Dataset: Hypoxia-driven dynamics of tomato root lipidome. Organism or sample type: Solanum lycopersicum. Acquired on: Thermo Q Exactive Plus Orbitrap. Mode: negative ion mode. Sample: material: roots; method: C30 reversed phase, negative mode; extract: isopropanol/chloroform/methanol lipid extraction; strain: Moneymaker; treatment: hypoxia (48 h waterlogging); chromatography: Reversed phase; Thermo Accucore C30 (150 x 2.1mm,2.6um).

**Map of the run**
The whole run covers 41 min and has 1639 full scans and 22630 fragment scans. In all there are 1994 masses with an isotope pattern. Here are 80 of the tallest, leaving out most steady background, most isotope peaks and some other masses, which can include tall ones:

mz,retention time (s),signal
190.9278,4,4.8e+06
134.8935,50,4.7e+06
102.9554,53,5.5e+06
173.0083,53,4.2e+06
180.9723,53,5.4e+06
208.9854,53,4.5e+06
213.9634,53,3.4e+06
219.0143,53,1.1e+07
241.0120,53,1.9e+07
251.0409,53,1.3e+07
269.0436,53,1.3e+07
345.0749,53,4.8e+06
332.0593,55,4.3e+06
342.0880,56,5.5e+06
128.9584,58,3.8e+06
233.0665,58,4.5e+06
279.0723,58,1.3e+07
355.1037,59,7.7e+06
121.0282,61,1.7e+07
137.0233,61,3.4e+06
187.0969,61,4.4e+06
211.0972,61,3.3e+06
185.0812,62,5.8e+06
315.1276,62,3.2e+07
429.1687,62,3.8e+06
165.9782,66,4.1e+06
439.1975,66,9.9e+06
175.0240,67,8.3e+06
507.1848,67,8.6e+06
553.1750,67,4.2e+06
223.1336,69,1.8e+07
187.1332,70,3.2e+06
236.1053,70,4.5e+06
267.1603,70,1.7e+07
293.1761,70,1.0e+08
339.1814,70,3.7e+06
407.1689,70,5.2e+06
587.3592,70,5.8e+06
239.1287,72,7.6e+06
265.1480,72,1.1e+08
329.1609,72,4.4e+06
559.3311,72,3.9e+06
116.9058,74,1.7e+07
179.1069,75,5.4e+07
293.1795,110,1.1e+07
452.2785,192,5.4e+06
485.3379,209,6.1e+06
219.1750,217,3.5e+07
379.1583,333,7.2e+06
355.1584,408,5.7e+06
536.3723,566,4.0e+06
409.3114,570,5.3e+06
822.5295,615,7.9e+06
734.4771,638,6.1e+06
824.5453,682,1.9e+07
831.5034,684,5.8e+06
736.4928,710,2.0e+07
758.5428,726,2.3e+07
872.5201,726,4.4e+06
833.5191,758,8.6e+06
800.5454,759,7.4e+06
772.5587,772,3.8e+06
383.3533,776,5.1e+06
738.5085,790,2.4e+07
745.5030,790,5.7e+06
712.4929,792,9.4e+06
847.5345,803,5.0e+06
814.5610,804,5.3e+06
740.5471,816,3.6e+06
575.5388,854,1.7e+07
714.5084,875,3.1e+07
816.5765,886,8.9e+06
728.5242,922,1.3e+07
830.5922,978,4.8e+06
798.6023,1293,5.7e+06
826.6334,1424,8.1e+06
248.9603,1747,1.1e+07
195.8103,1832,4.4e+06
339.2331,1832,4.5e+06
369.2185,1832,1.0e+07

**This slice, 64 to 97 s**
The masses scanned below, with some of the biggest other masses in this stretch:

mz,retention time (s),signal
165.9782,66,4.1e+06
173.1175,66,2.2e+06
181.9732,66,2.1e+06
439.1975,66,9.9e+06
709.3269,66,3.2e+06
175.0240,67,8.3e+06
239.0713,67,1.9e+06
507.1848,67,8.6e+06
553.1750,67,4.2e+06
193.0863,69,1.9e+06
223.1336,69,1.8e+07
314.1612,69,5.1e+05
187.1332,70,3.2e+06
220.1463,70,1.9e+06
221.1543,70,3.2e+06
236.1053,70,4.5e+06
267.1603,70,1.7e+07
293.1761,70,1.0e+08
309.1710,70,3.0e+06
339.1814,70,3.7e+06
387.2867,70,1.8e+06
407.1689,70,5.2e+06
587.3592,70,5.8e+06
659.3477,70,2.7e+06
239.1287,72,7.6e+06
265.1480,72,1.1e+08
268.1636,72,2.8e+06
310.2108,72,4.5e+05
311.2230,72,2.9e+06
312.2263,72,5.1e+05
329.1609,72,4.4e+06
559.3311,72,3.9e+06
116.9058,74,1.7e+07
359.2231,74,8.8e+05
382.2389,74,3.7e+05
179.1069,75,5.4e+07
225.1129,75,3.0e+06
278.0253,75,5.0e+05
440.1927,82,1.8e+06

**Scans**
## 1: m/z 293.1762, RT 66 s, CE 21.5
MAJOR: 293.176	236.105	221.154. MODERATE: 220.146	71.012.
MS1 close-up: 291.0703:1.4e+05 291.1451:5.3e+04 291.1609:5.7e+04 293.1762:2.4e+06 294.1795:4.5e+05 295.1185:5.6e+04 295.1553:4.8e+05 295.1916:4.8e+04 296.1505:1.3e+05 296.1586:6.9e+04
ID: Ion formula C17H25O4-; adduct and structure open. Estimated probability 1.00.
Annotated peaks:
- 293.176 = C17H25O4- precursor
- 236.105 = C13H16O4-•
- 221.154 = C14H21O2- loss of C3H4O2

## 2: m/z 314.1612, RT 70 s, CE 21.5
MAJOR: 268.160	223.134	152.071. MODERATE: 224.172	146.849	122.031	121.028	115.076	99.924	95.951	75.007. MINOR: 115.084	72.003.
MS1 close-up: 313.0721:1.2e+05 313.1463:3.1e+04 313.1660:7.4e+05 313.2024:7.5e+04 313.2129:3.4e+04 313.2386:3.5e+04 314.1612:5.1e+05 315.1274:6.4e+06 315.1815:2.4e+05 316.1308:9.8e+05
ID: Ion formula C15H24NO6-; adduct and structure open.

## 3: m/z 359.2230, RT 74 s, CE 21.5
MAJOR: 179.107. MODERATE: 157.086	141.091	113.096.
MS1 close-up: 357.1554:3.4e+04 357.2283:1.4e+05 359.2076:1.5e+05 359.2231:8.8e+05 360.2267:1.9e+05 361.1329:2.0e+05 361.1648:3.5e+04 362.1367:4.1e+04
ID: Ion formula C22H31O4-; adduct and structure open. Estimated probability 0.95.
Annotated peaks:
- 179.107 = C11H15O2- loss of C11H16O2
- 157.086 = C8H13O3-

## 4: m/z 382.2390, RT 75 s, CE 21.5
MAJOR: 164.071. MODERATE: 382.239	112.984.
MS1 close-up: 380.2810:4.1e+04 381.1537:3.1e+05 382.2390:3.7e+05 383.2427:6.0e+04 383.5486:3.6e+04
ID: Ion formula probably C24H32NO3-. Estimated probability 0.54.
Annotated peaks:
- 382.239 = C24H32NO3- precursor
- 164.071 = C9H10NO2-

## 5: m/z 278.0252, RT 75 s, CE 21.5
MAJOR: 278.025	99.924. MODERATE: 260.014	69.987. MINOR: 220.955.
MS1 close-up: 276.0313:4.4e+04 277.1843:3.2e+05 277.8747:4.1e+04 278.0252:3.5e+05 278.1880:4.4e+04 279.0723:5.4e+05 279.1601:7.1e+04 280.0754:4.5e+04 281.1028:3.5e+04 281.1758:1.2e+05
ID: Likely inorganic or metal-containing ion. Estimated probability 0.80.

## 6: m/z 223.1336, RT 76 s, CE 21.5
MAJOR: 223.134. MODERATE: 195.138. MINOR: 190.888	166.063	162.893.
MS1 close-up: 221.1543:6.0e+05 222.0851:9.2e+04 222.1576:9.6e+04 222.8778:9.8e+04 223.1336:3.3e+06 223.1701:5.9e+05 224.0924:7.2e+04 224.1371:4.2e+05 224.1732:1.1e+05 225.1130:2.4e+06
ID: C13H19O3-; most likely C13H20O3 as [M-H]-. No structure assigned. A better scan would help confirm this. Estimated probability 0.92.
Annotated peaks:
- 223.134 = C13H19O3- precursor
- 195.138 = C12H19O2- loss of CO
- 166.063 = C9H10O3-•

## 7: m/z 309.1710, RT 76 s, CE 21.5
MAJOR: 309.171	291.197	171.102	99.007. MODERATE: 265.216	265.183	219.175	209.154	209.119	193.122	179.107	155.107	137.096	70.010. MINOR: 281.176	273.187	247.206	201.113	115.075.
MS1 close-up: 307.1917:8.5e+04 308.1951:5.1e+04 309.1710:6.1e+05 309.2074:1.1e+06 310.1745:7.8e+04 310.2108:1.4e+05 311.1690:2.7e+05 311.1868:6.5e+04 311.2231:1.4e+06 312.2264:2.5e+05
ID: Ion formula C17H25O5-; adduct and structure open. A better scan would help confirm this. The spectrum may be mixed.

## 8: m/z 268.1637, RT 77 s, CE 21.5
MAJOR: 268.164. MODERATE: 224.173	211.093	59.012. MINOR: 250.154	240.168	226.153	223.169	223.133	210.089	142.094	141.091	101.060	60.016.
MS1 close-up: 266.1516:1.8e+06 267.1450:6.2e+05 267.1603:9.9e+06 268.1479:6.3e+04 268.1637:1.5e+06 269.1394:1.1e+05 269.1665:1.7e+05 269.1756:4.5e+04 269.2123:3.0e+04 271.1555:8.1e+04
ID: Ion formula C15H23O4-; adduct and structure open. The selected precursor is its M+1 isotope peak.

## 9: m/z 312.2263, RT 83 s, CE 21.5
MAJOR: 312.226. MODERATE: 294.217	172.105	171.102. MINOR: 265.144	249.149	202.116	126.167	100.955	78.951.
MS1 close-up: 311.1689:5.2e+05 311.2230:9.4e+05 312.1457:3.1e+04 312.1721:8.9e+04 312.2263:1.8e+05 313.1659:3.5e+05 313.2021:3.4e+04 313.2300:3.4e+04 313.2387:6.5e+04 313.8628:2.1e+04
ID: Ion formula C18H31O4-; adduct and structure open. The selected precursor is its M+1 isotope peak.

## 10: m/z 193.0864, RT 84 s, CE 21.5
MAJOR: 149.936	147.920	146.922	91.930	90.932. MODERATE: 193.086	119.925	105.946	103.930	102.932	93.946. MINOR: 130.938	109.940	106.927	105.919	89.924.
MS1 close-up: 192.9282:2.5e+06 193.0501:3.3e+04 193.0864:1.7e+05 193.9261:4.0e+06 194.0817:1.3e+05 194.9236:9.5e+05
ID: Likely inorganic or metal-containing ion. Estimated probability 0.80. The spectrum may be mixed.

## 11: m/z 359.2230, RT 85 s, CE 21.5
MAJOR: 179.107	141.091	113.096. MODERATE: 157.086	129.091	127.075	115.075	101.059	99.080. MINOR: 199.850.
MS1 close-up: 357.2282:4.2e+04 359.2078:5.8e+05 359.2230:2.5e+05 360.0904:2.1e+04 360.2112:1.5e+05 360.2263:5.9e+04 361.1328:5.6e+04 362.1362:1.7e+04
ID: Ion formula C22H31O4-; adduct and structure open. The spectrum may be mixed.

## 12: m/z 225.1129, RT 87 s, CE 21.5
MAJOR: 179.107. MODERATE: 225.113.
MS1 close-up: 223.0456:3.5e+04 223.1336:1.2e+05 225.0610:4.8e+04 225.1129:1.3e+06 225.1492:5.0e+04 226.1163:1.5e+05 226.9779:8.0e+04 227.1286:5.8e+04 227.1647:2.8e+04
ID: Ion formula probably C12H17O4-. A better scan would help confirm this. Estimated probability 0.82.
Annotated peaks:
- 225.113 = C12H17O4- precursor
- 179.107 = C11H15O2- loss of CH2O2

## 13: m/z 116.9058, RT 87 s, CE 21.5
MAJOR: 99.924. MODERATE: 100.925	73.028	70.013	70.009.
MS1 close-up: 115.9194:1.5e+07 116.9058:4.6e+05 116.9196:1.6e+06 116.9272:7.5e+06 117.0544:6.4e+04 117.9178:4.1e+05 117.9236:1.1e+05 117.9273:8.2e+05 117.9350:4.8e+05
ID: Likely inorganic or metal-containing ion. A better scan would help confirm this. Estimated probability 0.78. The spectrum may be mixed.

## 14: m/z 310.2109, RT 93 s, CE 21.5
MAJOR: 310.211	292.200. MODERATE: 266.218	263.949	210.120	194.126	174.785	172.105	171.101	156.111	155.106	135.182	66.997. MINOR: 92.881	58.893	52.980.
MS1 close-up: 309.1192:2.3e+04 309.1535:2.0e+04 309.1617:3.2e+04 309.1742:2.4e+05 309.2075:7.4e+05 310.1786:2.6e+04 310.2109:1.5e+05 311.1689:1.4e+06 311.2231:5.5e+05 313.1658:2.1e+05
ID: Ion formula C18H29O4-; adduct and structure open. The selected precursor is its M+1 isotope peak.

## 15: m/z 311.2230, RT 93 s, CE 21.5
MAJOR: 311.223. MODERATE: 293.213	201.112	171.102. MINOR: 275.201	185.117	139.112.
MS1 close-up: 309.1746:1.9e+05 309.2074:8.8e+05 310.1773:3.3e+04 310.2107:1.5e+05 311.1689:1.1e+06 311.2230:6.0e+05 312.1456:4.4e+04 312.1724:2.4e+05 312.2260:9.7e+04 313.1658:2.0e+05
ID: C18H31O4-; most likely C18H32O4 as [M-H]-. No structure assigned. A better scan would help confirm this. Estimated probability 0.92. The spectrum may be mixed.
Annotated peaks:
- 311.223 = C18H31O4- precursor
- 293.213 = C18H29O3- loss of H2O
- 275.201 = C18H27O2- loss of 2 H2O
- 201.112 = C10H17O4- loss of C8H14
- 171.102 = C9H15O3- loss of C9H16O

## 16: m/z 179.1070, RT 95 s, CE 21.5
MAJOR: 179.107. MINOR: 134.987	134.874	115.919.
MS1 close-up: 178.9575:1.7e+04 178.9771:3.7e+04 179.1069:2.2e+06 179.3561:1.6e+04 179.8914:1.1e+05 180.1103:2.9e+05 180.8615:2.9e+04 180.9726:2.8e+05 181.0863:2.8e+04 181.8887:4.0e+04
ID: Likely inorganic or metal-containing ion. A better scan would help confirm this. Estimated probability 0.78.

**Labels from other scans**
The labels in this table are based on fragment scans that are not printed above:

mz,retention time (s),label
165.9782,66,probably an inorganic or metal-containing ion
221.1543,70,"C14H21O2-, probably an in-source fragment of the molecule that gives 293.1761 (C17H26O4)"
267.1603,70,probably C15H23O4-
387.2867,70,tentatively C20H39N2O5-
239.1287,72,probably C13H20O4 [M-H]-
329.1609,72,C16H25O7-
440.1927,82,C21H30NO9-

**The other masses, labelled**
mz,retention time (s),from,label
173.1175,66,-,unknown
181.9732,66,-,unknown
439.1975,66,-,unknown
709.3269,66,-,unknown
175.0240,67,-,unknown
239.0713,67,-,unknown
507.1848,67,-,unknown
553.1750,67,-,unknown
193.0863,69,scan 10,probably an inorganic or metal-containing ion
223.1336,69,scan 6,probably C13H20O3 [M-H]-
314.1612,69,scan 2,probably C15H24NO6-
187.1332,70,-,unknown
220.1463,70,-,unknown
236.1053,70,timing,probably an in-source fragment of the molecule that gives 293.1761 (C17H26O4)
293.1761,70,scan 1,"C17H25O4-, which with 339.1814, 407.1689, 587.3592, 221.1543 and 236.1053 fits [M-H]- of C17H26O4"
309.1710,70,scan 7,probably C17H25O5- (the spectrum may be mixed)
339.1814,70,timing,probably [M+HCOO]- of the molecule that gives 293.1761 (C17H26O4)
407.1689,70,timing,probably [M+CF3COO]- of the molecule that gives 293.1761 (C17H26O4)
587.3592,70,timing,probably [2M-H]- of the molecule that gives 293.1761 (C17H26O4)
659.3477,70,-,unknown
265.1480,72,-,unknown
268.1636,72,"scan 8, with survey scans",probably an isotope peak of 267.1603
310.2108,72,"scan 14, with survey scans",probably an isotope peak of 309.2074
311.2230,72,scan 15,probably C18H32O4 [M-H]- (the spectrum may be mixed)
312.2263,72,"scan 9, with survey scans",probably an isotope peak of 311.2230
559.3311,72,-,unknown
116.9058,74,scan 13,probably an inorganic or metal-containing ion
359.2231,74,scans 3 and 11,C22H31O4-
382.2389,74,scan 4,tentatively C24H32NO3-
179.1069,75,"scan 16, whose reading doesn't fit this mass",unknown
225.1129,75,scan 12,tentatively C12H17O4-
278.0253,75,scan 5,probably an inorganic or metal-containing ion

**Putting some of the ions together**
- At 70 s, 6 masses probably come from one molecule, C17H26O4: 293.1761 [M-H]-, 339.1814 [M+HCOO]-, 407.1689 [M+CF3COO]-, 587.3592 [2M-H]-, 221.1543 fragment and 236.1053 fragment.